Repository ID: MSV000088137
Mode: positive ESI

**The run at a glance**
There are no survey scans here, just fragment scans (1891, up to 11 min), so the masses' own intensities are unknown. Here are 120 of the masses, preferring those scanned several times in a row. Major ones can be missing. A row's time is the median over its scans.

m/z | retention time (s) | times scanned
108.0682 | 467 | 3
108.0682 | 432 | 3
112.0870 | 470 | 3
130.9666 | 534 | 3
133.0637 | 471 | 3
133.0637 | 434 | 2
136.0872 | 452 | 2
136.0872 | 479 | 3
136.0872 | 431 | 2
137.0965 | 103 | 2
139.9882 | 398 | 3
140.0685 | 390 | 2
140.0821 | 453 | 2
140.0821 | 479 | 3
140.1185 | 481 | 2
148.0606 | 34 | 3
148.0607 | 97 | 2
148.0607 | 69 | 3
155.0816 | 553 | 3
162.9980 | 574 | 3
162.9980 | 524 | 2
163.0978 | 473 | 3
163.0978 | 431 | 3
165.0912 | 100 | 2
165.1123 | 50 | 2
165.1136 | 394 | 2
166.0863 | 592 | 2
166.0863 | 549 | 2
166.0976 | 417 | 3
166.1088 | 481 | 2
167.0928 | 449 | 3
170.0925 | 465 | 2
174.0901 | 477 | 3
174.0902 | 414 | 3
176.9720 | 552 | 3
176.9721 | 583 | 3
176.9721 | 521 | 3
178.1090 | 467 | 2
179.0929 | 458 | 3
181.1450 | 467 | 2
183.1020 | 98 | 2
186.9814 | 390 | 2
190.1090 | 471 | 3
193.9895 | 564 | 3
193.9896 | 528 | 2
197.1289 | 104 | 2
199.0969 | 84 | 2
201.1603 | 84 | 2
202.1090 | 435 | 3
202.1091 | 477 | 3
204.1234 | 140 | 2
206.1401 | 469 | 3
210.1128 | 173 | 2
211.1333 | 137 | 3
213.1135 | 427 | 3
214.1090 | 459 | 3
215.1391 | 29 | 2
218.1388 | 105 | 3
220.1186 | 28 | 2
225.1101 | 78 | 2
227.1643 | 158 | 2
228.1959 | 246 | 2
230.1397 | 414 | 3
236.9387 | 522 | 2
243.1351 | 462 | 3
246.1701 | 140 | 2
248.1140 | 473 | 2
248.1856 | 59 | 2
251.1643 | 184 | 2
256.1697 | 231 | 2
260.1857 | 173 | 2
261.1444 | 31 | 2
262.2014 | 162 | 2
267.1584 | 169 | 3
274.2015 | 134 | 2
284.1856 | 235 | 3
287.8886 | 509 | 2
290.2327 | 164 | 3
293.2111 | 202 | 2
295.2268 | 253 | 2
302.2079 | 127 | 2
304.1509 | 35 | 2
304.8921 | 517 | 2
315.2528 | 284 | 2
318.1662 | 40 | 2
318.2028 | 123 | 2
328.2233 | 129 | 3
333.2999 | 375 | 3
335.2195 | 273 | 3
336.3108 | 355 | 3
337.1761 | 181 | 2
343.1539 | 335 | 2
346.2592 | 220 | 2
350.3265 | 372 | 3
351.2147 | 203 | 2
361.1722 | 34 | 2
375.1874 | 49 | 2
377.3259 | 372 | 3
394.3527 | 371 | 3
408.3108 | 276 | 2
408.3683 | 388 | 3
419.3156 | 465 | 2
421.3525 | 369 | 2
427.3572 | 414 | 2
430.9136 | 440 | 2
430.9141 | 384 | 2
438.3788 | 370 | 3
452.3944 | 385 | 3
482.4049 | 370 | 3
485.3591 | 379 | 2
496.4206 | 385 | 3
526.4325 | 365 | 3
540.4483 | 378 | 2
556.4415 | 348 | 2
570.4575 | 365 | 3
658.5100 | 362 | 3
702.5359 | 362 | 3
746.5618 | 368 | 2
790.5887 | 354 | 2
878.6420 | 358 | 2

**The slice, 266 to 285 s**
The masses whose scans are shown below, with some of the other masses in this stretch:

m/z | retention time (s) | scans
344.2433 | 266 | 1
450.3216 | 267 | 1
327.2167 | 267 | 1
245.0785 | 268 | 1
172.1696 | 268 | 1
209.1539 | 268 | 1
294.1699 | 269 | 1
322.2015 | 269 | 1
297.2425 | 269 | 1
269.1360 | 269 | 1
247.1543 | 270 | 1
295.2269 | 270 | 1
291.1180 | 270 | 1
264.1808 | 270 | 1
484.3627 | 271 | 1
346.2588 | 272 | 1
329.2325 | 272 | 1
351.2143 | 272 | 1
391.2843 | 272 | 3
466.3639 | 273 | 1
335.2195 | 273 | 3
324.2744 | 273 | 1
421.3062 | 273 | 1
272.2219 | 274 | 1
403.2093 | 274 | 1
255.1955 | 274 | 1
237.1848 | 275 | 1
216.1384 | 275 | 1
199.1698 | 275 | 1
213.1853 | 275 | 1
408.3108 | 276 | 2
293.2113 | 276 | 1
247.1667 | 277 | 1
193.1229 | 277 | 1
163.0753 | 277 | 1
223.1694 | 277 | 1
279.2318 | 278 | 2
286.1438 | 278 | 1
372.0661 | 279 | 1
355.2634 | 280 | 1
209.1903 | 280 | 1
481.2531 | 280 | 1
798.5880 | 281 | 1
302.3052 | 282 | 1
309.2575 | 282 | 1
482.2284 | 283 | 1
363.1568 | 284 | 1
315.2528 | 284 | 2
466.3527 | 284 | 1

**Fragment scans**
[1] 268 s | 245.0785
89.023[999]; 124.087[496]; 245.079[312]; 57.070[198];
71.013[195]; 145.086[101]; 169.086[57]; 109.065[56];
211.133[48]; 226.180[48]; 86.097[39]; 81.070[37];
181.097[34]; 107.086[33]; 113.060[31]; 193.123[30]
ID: [M+Na]+ of C12H14O4, probably Diethyl phthalate, CCOC(=O)c1ccccc1C(=O)OCC. This ion alone may not settle the call.
Assigned peaks: 57.070: C4H9+; 71.013: C3H3O2+; 89.023: C3H5O3+; 109.065: C7H9O+; 169.086: C9H13O3+ loss of C3HNaO; 245.079: C12H14NaO4+ (precursor)

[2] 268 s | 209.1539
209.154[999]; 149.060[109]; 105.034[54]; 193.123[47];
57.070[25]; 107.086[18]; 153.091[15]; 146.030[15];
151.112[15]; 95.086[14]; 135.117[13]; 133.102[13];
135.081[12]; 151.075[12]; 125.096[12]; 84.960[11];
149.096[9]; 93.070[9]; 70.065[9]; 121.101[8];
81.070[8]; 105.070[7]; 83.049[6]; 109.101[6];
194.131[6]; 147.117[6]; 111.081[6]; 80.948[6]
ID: Tentative composition C13H21O2+.
Assigned peaks: 57.070: C4H9+; 81.070: C6H9+; 83.049: C5H7O+; 93.070: C7H9+; 95.086: C7H11+; 105.034: C7H5O+; 105.070: C8H9+; 107.086: C8H11+; 109.101: C8H13+; 111.081: C7H11O+ loss of C6H10O; 121.101: C9H13+ loss of C4H8O2; 125.096: C8H13O+ loss of C5H8O; 133.102: C10H13+ loss of C3H8O2; 135.081: C9H11O+ loss of C4H10O; 135.117: C10H15+ loss of C3H6O2; 147.117: C11H15+ loss of C2H6O2; 149.096: C10H13O+ loss of C3H8O; 151.075: C9H11O2+ loss of C4H10; 151.112: C10H15O+ loss of C3H6O; 153.091: C9H13O2+ loss of C4H8; 193.123: C12H17O2+ loss of CH4; 209.154: C13H21O2+ (precursor)

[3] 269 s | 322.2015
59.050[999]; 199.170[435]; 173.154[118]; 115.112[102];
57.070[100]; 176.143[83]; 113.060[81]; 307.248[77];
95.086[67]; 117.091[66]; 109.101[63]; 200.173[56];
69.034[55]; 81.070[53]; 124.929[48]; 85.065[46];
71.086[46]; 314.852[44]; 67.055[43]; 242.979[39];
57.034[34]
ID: [M+NH4]+ of C18H24O4, probably Estetrol, CC12CCC3c4ccc(O)cc4CCC3C1C(O)C(O)C2O.
Structure candidates for C18H24O4 [M+NH4]+, most likely first: Estetrol, CC12CCC3c4ccc(O)cc4CCC3C1C(O)C(O)C2O 0.81; something else 0.19
Assigned peaks: 57.070: C4H9+; 59.050: C3H7O+; 67.055: C5H7+; 69.034: C4H5O+; 71.086: C5H11+; 81.070: C6H9+; 85.065: C5H9O+; 95.086: C7H11+; 109.101: C8H13+; 113.060: C6H9O2+; 115.112: C7H15O+; 117.091: C6H13O2+; 173.154: C10H21O2+; 176.143: C12H18N+; 199.170: C12H23O2+

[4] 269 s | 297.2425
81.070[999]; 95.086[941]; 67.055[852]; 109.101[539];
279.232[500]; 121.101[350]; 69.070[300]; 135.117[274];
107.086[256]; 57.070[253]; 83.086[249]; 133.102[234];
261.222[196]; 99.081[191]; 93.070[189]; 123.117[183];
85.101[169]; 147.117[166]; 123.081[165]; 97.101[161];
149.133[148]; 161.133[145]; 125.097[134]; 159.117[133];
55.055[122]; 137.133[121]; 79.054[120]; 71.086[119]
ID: A weak lead: FA 18:1;O2, C18H34O4, [M+H-H2O]+.
Assigned peaks: 55.055: C4H7+; 57.070: C4H9+; 67.055: C5H7+; 69.070: C5H9+; 71.086: C5H11+; 79.054: C6H7+; 81.070: C6H9+; 83.086: C6H11+; 85.101: C6H13+; 93.070: C7H9+; 95.086: C7H11+; 97.101: C7H13+; 99.081: C6H11O+; 107.086: C8H11+; 109.101: C8H13+; 121.101: C9H13+; 123.081: C8H11O+; 123.117: C9H15+; 125.097: C8H13O+; 133.102: C10H13+; 135.117: C10H15+; 137.133: C10H17+; 147.117: C11H15+; 149.133: C11H17+; 159.117: C12H15+; 161.133: C12H17+; 261.222: C18H29O+ loss of 2 H2O; 279.232: C18H31O2+ loss of H2O

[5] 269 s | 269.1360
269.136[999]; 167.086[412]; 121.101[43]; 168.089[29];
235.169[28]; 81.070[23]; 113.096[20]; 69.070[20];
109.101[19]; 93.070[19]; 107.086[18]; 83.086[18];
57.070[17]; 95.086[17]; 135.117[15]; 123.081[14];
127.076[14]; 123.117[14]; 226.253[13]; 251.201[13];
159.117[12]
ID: Tentative composition C12H22NaO5+.

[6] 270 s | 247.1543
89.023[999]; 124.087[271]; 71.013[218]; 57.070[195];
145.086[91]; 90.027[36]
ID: [M+H]+ of C12H22O5; best candidate, uncertain: dibutyl (s)-malate, CCCCOC(=O)CC(O)C(=O)OCCCC.
Structure candidates for C12H22O5 [M+H]+, most likely first: dibutyl (s)-malate, CCCCOC(=O)CC(O)C(=O)OCCCC 0.67; something else 0.33
Assigned peaks: 57.070: C4H9+; 71.013: C3H3O2+; 89.023: C3H5O3+; 145.086: C7H13O3+

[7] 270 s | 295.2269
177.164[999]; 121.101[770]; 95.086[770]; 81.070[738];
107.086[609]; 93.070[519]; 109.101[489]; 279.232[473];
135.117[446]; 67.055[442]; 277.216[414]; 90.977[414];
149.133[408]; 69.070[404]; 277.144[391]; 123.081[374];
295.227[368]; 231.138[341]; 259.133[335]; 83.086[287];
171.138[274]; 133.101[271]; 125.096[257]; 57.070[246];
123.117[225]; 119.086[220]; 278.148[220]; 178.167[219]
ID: The ion is C18H31O3+.
Assigned peaks: 57.070: C4H9+; 67.055: C5H7+; 69.070: C5H9+; 81.070: C6H9+; 83.086: C6H11+; 93.070: C7H9+; 95.086: C7H11+; 107.086: C8H11+; 109.101: C8H13+; 119.086: C9H11+; 121.101: C9H13+; 123.081: C8H11O+; 123.117: C9H15+; 125.096: C8H13O+; 133.101: C10H13+; 135.117: C10H15+; 149.133: C11H17+; 171.138: C10H19O2+; 177.164: C13H21+; 277.216: C18H29O2+ loss of H2O; 295.227: C18H31O3+ (precursor)

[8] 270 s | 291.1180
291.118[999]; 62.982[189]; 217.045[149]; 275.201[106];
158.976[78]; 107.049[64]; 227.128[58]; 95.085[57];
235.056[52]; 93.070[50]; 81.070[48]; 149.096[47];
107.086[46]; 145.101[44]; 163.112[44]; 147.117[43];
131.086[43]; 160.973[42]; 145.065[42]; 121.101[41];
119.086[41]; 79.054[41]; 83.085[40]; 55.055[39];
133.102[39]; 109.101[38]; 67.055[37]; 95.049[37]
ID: Comes out with scan 6, and together they fit one molecule, C12H22O5, as [M+H]+ there and [M+2Na-H]+ here. Going by this scan only: Mass differences fit C4H8 to 235.056. By mass alone: 163.112 C11H15O+, 149.096 C10H13O+, 147.117 C11H15+, 145.101 C11H13+, 133.102 C10H13+, 131.086 C10H11+, 121.101 C9H13+, 119.086 C9H11+, 109.101 C8H13+, 107.086 C8H11+, 107.049 C7H7O+, 95.085 C7H11+, 95.049 C6H7O+, 93.070 C7H9+, 83.085 C6H11+, 81.070 C6H9+, 79.054 C6H7+, 67.055 C5H7+, 55.055 C4H7+. No formula scored well. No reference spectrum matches.

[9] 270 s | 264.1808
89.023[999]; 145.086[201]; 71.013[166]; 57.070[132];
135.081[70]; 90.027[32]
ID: Appears at about the same time as scan 6, and the two masses fit one molecule, C12H22O5, as [M+H]+ there and [M+NH4]+ here. [M+NH4]+ of C12H22O5, probably dibutyl (s)-malate, CCCCOC(=O)CC(O)C(=O)OCCCC.
Structure candidates for C12H22O5 [M+NH4]+, most likely first: dibutyl (s)-malate, CCCCOC(=O)CC(O)C(=O)OCCCC 0.72; something else 0.28
Assigned peaks: 57.070: C4H9+ (piece *CCCC); 71.013: C3H3O2+; 89.023: C3H5O3+; 135.081: C9H11O+; 145.086: C7H13O3+

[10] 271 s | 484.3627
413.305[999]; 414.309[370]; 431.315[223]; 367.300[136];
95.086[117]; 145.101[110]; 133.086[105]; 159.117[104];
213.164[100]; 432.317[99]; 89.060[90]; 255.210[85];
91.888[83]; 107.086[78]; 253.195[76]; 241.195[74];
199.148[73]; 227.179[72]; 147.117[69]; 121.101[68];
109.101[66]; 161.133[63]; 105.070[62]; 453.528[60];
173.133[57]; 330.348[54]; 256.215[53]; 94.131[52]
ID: Ion C27H50NO6+, likely [M+NH4]+ of C27H46O6; structure open. Likely class: Steroids and steroid derivatives.
Structure candidates for C27H46O6 [M+NH4]+, most likely first: CC(CCC(O)C(C)C(=O)O)C1CCC2C3C(O)CC4CC(O)CCC4(C)C3CC(O)C12C 0.13; CC(CCCC(C)(O)C(=O)O)C1CCC2C3C(O)CC4CC(O)CCC4(C)C3CC(O)C12C 0.11; CC(CCC(O)C(C)C(=O)O)C1C(O)CC2C3C(O)CC4CC(O)CCC4(C)C3CCC21C 0.03; something else 0.73
Assigned peaks: 95.086: C7H11+; 105.070: C8H9+; 107.086: C8H11+; 109.101: C8H13+; 121.101: C9H13+; 145.101: C11H13+; 147.117: C11H15+; 159.117: C12H15+; 161.133: C12H17+; 173.133: C13H17+; 199.148: C15H19+; 213.164: C16H21+; 227.179: C17H23+; 241.195: C18H25+; 253.195: C19H25+; 367.300: C26H39O+; 413.305: C27H41O3+; 431.315: C27H43O4+ loss of 2 H2O + NH3

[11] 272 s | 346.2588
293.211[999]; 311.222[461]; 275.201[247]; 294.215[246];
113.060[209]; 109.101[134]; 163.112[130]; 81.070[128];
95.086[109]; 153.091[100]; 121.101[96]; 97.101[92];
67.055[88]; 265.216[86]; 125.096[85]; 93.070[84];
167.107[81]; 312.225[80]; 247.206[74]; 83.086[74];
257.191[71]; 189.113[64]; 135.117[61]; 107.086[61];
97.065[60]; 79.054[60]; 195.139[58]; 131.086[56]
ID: Ion C18H36NO5+, likely [M+NH4]+ of C18H32O5; structure open. Likely class: Fatty Acyls.
Assigned peaks: 67.055: C5H7+; 79.054: C6H7+; 81.070: C6H9+; 83.086: C6H11+; 93.070: C7H9+; 95.086: C7H11+; 97.065: C6H9O+; 97.101: C7H13+; 107.086: C8H11+; 109.101: C8H13+; 113.060: C6H9O2+; 121.101: C9H13+; 125.096: C8H13O+; 131.086: C10H11+; 135.117: C10H15+; 153.091: C9H13O2+; 163.112: C11H15O+; 167.107: C10H15O2+; 189.113: C9H17O4+; 247.206: C17H27O+; 257.191: C18H25O+; 265.216: C17H29O2+; 275.201: C18H27O2+; 293.211: C18H29O3+ loss of 2 H2O + NH3; 311.222: C18H31O4+ loss of H2O + NH3

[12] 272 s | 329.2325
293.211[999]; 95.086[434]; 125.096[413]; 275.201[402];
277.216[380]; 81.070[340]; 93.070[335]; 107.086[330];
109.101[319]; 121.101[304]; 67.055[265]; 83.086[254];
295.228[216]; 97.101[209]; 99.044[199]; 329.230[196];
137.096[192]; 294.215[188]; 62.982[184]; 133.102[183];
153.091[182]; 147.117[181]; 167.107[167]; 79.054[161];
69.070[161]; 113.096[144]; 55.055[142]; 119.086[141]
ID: Elutes with scan 11, and the two masses fit one molecule, C18H32O5, as [M+NH4]+ there and [M+H]+ here. The ion is then C18H33O5+.
Assigned peaks: 55.055: C4H7+; 67.055: C5H7+; 69.070: C5H9+; 79.054: C6H7+; 81.070: C6H9+; 83.086: C6H11+; 93.070: C7H9+; 95.086: C7H11+; 97.101: C7H13+; 99.044: C5H7O2+; 107.086: C8H11+; 109.101: C8H13+; 113.096: C7H13O+; 119.086: C9H11+; 121.101: C9H13+; 125.096: C8H13O+; 133.102: C10H13+; 137.096: C9H13O+; 147.117: C11H15+; 153.091: C9H13O2+; 167.107: C10H15O2+; 275.201: C18H27O2+ loss of 3 H2O; 293.211: C18H29O3+ loss of 2 H2O; 329.230: C18H33O5+ (precursor)

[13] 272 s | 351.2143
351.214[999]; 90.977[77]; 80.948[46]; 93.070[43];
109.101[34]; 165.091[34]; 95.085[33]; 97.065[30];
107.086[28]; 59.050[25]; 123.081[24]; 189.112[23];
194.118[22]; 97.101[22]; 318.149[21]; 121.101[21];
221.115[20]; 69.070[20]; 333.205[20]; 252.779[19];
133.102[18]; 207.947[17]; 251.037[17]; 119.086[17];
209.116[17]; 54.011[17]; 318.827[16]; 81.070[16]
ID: Comes out with scan 11, and together they fit one molecule, C18H32O5, as [M+NH4]+ there and [M+Na]+ here. That would make the ion C18H32NaO5+.
Assigned peaks: 59.050: C3H7O+; 69.070: C5H9+; 81.070: C6H9+; 93.070: C7H9+; 95.085: C7H11+; 97.065: C6H9O+; 97.101: C7H13+; 107.086: C8H11+; 109.101: C8H13+; 119.086: C9H11+; 121.101: C9H13+; 123.081: C8H11O+; 133.102: C10H13+; 165.091: C10H13O2+; 189.112: C9H17O4+; 209.116: C10H18NaO3+; 221.115: C11H18NaO3+; 333.205: C18H30NaO4+ loss of H2O; 351.214: C18H32NaO5+ (precursor)

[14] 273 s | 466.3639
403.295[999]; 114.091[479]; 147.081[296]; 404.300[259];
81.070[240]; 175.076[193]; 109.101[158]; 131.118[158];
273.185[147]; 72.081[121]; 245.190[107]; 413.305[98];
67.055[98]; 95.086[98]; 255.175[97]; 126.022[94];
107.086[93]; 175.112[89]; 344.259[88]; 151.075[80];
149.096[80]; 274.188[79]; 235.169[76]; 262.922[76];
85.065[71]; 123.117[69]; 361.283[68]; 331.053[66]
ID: By mass alone: 149.096 C10H13O+, 131.118 C6H15N2O+, 123.117 C9H15+, 114.091 C6H12NO+, 109.101 C8H13+, 107.086 C8H11+, 95.086 C7H11+, 85.065 C5H9O+, 81.070 C6H9+, 72.081 C4H10N+, 67.055 C5H7+. Ranked ion formulas (unconfirmed): C26H48N3O4+, score 0.47. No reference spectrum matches.

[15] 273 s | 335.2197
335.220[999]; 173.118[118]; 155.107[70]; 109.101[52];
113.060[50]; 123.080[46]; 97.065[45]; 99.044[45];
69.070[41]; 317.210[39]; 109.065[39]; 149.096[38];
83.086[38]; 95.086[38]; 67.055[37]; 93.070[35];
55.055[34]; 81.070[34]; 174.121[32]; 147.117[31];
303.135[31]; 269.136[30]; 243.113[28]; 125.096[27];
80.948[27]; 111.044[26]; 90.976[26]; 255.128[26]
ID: Tentative composition C18H32NaO4+. This scan alone may not settle the call.
Assigned peaks: 55.055: C4H7+; 67.055: C5H7+; 69.070: C5H9+; 81.070: C6H9+; 83.086: C6H11+; 93.070: C7H9+; 95.086: C7H11+; 97.065: C6H9O+; 99.044: C5H7O2+; 109.065: C7H9O+; 109.101: C8H13+; 111.044: C6H7O2+; 113.060: C6H9O2+; 123.080: C8H11O+; 125.096: C8H13O+; 147.117: C11H15+; 149.096: C10H13O+; 155.107: C9H15O2+; 173.118: C9H17O3+; 317.210: C18H30NaO3+ loss of H2O; 335.220: C18H32NaO4+ (precursor)

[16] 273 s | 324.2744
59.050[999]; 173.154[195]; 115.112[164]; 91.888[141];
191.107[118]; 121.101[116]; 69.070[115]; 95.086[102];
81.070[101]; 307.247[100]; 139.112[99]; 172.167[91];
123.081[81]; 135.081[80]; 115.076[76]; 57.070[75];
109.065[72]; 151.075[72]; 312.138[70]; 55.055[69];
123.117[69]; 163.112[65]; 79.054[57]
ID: Tentative composition C16H38NO5+.
Structure candidates for C16H34O5 [M+NH4]+, most likely first: 3-[3-[3-(3-butoxypropoxy)propoxy]propoxy]propan-1-ol, CCCCOCCCOCCCOCCCOCCCO 0.19; something else 0.81
Assigned peaks: 55.055: C4H7+; 57.070: C4H9+; 59.050: C3H7O+; 69.070: C5H9+; 79.054: C6H7+; 81.070: C6H9+; 95.086: C7H11+; 109.065: C7H9O+; 115.076: C6H11O2+; 115.112: C7H15O+; 121.101: C9H13+; 123.081: C8H11O+; 123.117: C9H15+; 135.081: C9H11O+; 139.112: C9H15O+; 163.112: C11H15O+; 173.154: C10H21O2+; 307.247: C16H35O5+ loss of NH3

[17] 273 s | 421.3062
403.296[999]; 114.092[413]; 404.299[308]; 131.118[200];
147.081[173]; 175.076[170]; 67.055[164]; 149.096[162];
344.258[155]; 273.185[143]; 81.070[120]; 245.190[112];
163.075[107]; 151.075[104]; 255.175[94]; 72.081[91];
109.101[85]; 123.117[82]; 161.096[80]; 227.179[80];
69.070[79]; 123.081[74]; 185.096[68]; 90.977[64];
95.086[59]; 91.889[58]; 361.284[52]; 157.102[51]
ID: Ion C24H41N2O4+, likely [M+H]+ of C24H40N2O4; structure open.
Assigned peaks: 67.055: C5H7+; 69.070: C5H9+; 72.081: C4H10N+; 81.070: C6H9+; 95.086: C7H11+; 109.101: C8H13+; 114.092: C6H12NO+; 123.081: C8H11O+; 123.117: C9H15+; 131.118: C6H15N2O+; 147.081: C10H11O+; 149.096: C10H13O+; 151.075: C9H11O2+; 157.102: C12H13+; 161.096: C11H13O+; 163.075: C10H11O2+; 175.076: C11H11O2+; 185.096: C13H13O+; 227.179: C17H23+; 245.190: C17H25O+; 273.185: C18H25O2+; 344.258: C22H34NO2+ loss of C2H7NO2; 403.296: C24H39N2O3+ loss of H2O

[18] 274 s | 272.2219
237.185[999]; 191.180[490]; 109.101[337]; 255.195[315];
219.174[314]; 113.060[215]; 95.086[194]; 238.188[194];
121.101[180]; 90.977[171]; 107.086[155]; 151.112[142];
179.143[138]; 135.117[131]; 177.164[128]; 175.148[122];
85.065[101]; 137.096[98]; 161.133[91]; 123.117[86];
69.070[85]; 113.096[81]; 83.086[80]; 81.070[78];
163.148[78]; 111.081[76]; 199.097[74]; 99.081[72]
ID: The ion is C15H30NO3+.
Assigned peaks: 69.070: C5H9+; 81.070: C6H9+; 83.086: C6H11+; 85.065: C5H9O+; 95.086: C7H11+; 99.081: C6H11O+; 107.086: C8H11+; 109.101: C8H13+; 111.081: C7H11O+; 113.060: C6H9O2+; 113.096: C7H13O+; 121.101: C9H13+; 123.117: C9H15+; 135.117: C10H15+; 137.096: C9H13O+; 161.133: C12H17+; 163.148: C12H19+; 175.148: C13H19+; 177.164: C13H21+; 179.143: C12H19O+; 191.180: C14H23+; 219.174: C15H23O+ loss of 2 H2O + NH3; 237.185: C15H25O2+ loss of H2O + NH3; 255.195: C15H27O3+ loss of NH3

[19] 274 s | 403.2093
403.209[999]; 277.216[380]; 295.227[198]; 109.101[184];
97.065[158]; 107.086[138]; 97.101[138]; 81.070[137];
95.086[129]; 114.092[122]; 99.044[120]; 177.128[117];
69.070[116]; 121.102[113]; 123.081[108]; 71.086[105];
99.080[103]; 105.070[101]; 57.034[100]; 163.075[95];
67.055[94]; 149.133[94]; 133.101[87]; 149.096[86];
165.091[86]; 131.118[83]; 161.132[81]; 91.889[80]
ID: By mass alone: 161.132 C12H17+, 149.133 C11H17+, 149.096 C10H13O+, 133.101 C10H13+, 131.118 C6H15N2O+, 123.081 C8H11O+, 121.102 C9H13+, 114.092 C6H12NO+, 109.101 C8H13+, 107.086 C8H11+, 105.070 C8H9+, 99.080 C6H11O+, 99.044 C5H7O2+, 97.101 C7H13+, 97.065 C6H9O+, 95.086 C7H11+, 81.070 C6H9+, 71.086 C5H11+, 69.070 C5H9+, 67.055 C5H7+, 57.034 C3H5O+. No formula scored well. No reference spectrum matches.

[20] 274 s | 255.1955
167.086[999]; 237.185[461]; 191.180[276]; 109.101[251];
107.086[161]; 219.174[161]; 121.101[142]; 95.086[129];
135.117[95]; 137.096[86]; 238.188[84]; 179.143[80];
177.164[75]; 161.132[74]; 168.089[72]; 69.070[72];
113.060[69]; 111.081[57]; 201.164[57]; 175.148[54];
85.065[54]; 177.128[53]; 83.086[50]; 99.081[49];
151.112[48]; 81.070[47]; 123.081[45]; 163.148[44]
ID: Ion C15H27O3+, likely [M+H]+ of C15H26O3; structure open.
Assigned peaks: 69.070: C5H9+; 81.070: C6H9+; 83.086: C6H11+; 85.065: C5H9O+; 95.086: C7H11+; 99.081: C6H11O+; 107.086: C8H11+; 109.101: C8H13+; 111.081: C7H11O+; 113.060: C6H9O2+; 121.101: C9H13+; 123.081: C8H11O+; 135.117: C10H15+; 137.096: C9H13O+; 151.112: C10H15O+; 161.132: C12H17+; 163.148: C12H19+ loss of C3H8O3; 175.148: C13H19+; 177.128: C12H17O+; 177.164: C13H21+ loss of C2H6O3; 179.143: C12H19O+ loss of C3H8O2; 191.180: C14H23+ loss of CH2O2 + H2O; 201.164: C15H21+ loss of 3 H2O; 219.174: C15H23O+ loss of 2 H2O; 237.185: C15H25O2+ loss of H2O

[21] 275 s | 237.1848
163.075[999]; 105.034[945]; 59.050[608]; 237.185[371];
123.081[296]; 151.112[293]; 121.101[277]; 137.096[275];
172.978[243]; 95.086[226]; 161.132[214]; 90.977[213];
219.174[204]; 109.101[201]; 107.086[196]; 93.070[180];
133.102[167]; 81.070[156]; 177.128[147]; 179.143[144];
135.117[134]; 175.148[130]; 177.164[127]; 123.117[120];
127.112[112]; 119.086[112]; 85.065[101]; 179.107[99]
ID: Comes out with scan 20, and the two masses fit one molecule, C15H26O3, as [M+H]+ there and [M+H-H2O]+ here. That would make the ion C15H25O2+.
Assigned peaks: 59.050: C3H7O+; 81.070: C6H9+; 85.065: C5H9O+; 93.070: C7H9+; 95.086: C7H11+; 105.034: C7H5O+; 107.086: C8H11+; 109.101: C8H13+; 119.086: C9H11+; 121.101: C9H13+; 123.081: C8H11O+; 123.117: C9H15+; 127.112: C8H15O+; 133.102: C10H13+; 135.117: C10H15+; 137.096: C9H13O+; 151.112: C10H15O+ loss of C5H10O; 161.132: C12H17+ loss of C3H8O2; 175.148: C13H19+ loss of C2H6O2; 177.128: C12H17O+ loss of C3H8O; 177.164: C13H21+ loss of C2H4O2; 179.107: C11H15O2+ loss of C4H10; 179.143: C12H19O+ loss of C3H6O; 219.174: C15H23O+ loss of H2O; 237.185: C15H25O2+ (precursor)

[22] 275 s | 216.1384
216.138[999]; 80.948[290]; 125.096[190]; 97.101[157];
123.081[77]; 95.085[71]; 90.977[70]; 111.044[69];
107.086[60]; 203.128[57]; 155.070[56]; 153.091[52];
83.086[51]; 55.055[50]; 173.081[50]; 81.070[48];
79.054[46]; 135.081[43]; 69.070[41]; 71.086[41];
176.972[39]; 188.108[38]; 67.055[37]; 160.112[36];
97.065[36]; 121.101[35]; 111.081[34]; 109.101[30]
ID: Ion C14H18NO+, likely [M+H]+ of C14H17NO; structure open.
Assigned peaks: 55.055: C4H7+; 67.055: C5H7+; 69.070: C5H9+; 71.086: C5H11+; 79.054: C6H7+; 81.070: C6H9+; 83.086: C6H11+; 95.085: C7H11+; 97.065: C6H9O+; 97.101: C7H13+; 107.086: C8H11+; 109.101: C8H13+; 111.081: C7H11O+; 121.101: C9H13+ loss of C5H5NO; 123.081: C8H11O+ loss of C6H7N; 125.096: C8H13O+ loss of C6H5N; 135.081: C9H11O+ loss of C5H7N; 160.112: C11H14N+ loss of C3H4O; 188.108: C12H14NO+ loss of C2H4; 216.138: C14H18NO+ (precursor)

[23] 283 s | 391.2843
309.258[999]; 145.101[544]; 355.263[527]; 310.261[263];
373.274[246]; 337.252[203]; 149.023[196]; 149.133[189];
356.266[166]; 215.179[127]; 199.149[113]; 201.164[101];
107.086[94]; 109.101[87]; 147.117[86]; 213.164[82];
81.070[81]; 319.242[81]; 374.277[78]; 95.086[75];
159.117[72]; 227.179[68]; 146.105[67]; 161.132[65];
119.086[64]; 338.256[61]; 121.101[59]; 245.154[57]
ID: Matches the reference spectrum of 12-Ketolithocholic acid. Formula C24H38O4, ion [M+H]+, structure CC(CCC(=O)O)C1CCC2C3CCC4CC(O)CCC4(C)C3CC(=O)C12C.
Assigned peaks: 81.070: C6H9+; 95.086: C7H11+; 107.086: C8H11+; 109.101: C8H13+; 119.086: C9H11+; 121.101: C9H13+; 145.101: C11H13+; 147.117: C11H15+; 149.133: C11H17+; 159.117: C12H15+; 161.132: C12H17+; 199.149: C15H19+; 201.164: C15H21+; 213.164: C16H21+; 215.179: C16H23+; 227.179: C17H23+; 245.154: C16H21O2+; 309.258: C23H33+; 319.242: C24H31+; 337.252: C24H33O+ loss of 3 H2O; 355.263: C24H35O2+ loss of 2 H2O; 373.274: C24H37O3+ loss of H2O

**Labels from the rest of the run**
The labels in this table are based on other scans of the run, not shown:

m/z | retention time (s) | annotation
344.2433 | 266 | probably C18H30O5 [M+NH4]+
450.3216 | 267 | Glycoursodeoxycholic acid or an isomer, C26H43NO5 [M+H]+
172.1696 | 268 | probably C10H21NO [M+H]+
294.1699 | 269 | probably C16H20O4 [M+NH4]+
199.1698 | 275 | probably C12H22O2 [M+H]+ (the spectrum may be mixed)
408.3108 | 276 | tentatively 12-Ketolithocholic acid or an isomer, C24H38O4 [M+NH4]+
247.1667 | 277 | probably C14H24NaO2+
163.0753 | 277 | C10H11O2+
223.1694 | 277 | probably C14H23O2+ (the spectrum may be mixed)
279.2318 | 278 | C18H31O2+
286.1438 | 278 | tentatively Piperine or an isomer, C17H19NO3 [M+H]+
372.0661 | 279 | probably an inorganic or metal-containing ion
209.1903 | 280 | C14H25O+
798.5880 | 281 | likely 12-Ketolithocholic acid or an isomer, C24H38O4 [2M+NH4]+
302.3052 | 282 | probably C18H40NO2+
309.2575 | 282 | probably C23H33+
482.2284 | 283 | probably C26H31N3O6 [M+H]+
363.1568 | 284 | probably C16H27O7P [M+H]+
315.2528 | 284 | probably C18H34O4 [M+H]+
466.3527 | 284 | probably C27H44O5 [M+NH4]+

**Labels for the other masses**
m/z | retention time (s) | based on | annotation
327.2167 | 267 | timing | probably [M+H]+ of the molecule that gives 344.2433 (C18H30O5)
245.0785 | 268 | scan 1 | likely Diethyl phthalate, C12H14O4 [M+Na]+, usually a lab contaminant
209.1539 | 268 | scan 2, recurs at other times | tentatively C13H21O2+ (perhaps background, or a peak's tail)
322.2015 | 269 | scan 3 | likely Estetrol, C18H24O4 [M+NH4]+
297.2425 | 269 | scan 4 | tentatively FA 18:1;O2, C18H34O4 [M+H-H2O]+
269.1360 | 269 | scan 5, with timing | probably [M+Na]+ of the molecule that gives 264.1808 (likely dibutyl (s)-malate), usually a lab contaminant
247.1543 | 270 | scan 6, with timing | probably [M+H]+ of the molecule that gives 264.1808 (likely dibutyl (s)-malate), usually a lab contaminant
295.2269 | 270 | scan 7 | C18H31O3+
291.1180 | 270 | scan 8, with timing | probably [M+2Na-H]+ of the molecule that gives 264.1808 (likely dibutyl (s)-malate), usually a lab contaminant
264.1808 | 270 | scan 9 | likely dibutyl (s)-malate, C12H22O5 [M+NH4]+, usually a lab contaminant
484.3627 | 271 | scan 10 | probably C27H46O6 [M+NH4]+
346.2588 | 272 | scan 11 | probably C18H32O5 [M+NH4]+
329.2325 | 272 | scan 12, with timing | probably [M+H]+ of the molecule that gives 346.2588 (C18H32O5)
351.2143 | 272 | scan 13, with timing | probably [M+Na]+ of the molecule that gives 346.2588 (C18H32O5)
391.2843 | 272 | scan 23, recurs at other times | putatively 12-Ketolithocholic acid, C24H38O4 [M+H]+ (perhaps background, or a peak's tail)
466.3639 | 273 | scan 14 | no label
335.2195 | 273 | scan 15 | tentatively C18H32NaO4+
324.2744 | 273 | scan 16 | tentatively C16H38NO5+
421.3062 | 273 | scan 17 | probably C24H40N2O4 [M+H]+
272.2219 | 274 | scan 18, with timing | probably [M+NH4]+ of the molecule that gives 255.1955 (C15H26O3)
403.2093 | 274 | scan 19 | no label
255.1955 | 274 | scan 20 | probably C15H26O3 [M+H]+
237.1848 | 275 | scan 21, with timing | probably [M+H-H2O]+ of the molecule that gives 255.1955 (C15H26O3)
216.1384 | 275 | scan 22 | probably C14H17NO [M+H]+
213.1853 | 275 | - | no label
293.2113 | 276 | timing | probably [M+H-2H2O]+ of the molecule that gives 346.2588 (C18H32O5)
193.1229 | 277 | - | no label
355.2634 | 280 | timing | probably [M+H-2H2O]+ of the molecule that gives 798.5880 (likely 12-Ketolithocholic acid or an isomer)
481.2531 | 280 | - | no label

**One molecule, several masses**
- At 266 s, 2 masses probably come from one molecule, C18H30O5: 344.2433 [M+NH4]+ and 327.2167 [M+H]+.
- At 270 s, 4 masses probably come from one molecule, likely dibutyl (s)-malate (C12H22O5), usually a lab contaminant: 264.1808 [M+NH4]+, 247.1543 [M+H]+, 269.1360 [M+Na]+ and 291.1180 [M+2Na-H]+.
- At 272 s, 4 masses probably come from one molecule, C18H32O5: 346.2588 [M+NH4]+, 329.2325 [M+H]+, 351.2143 [M+Na]+ and 293.2113 [M+H-2H2O]+.
- At 274 s, 3 masses probably come from one molecule, C15H26O3: 255.1955 [M+H]+, 272.2219 [M+NH4]+ and 237.1848 [M+H-H2O]+.
- At 281 s, 2 masses probably come from one molecule, likely 12-Ketolithocholic acid or an isomer (C24H38O4): 798.5880 [2M+NH4]+ and 355.2634 [M+H-2H2O]+.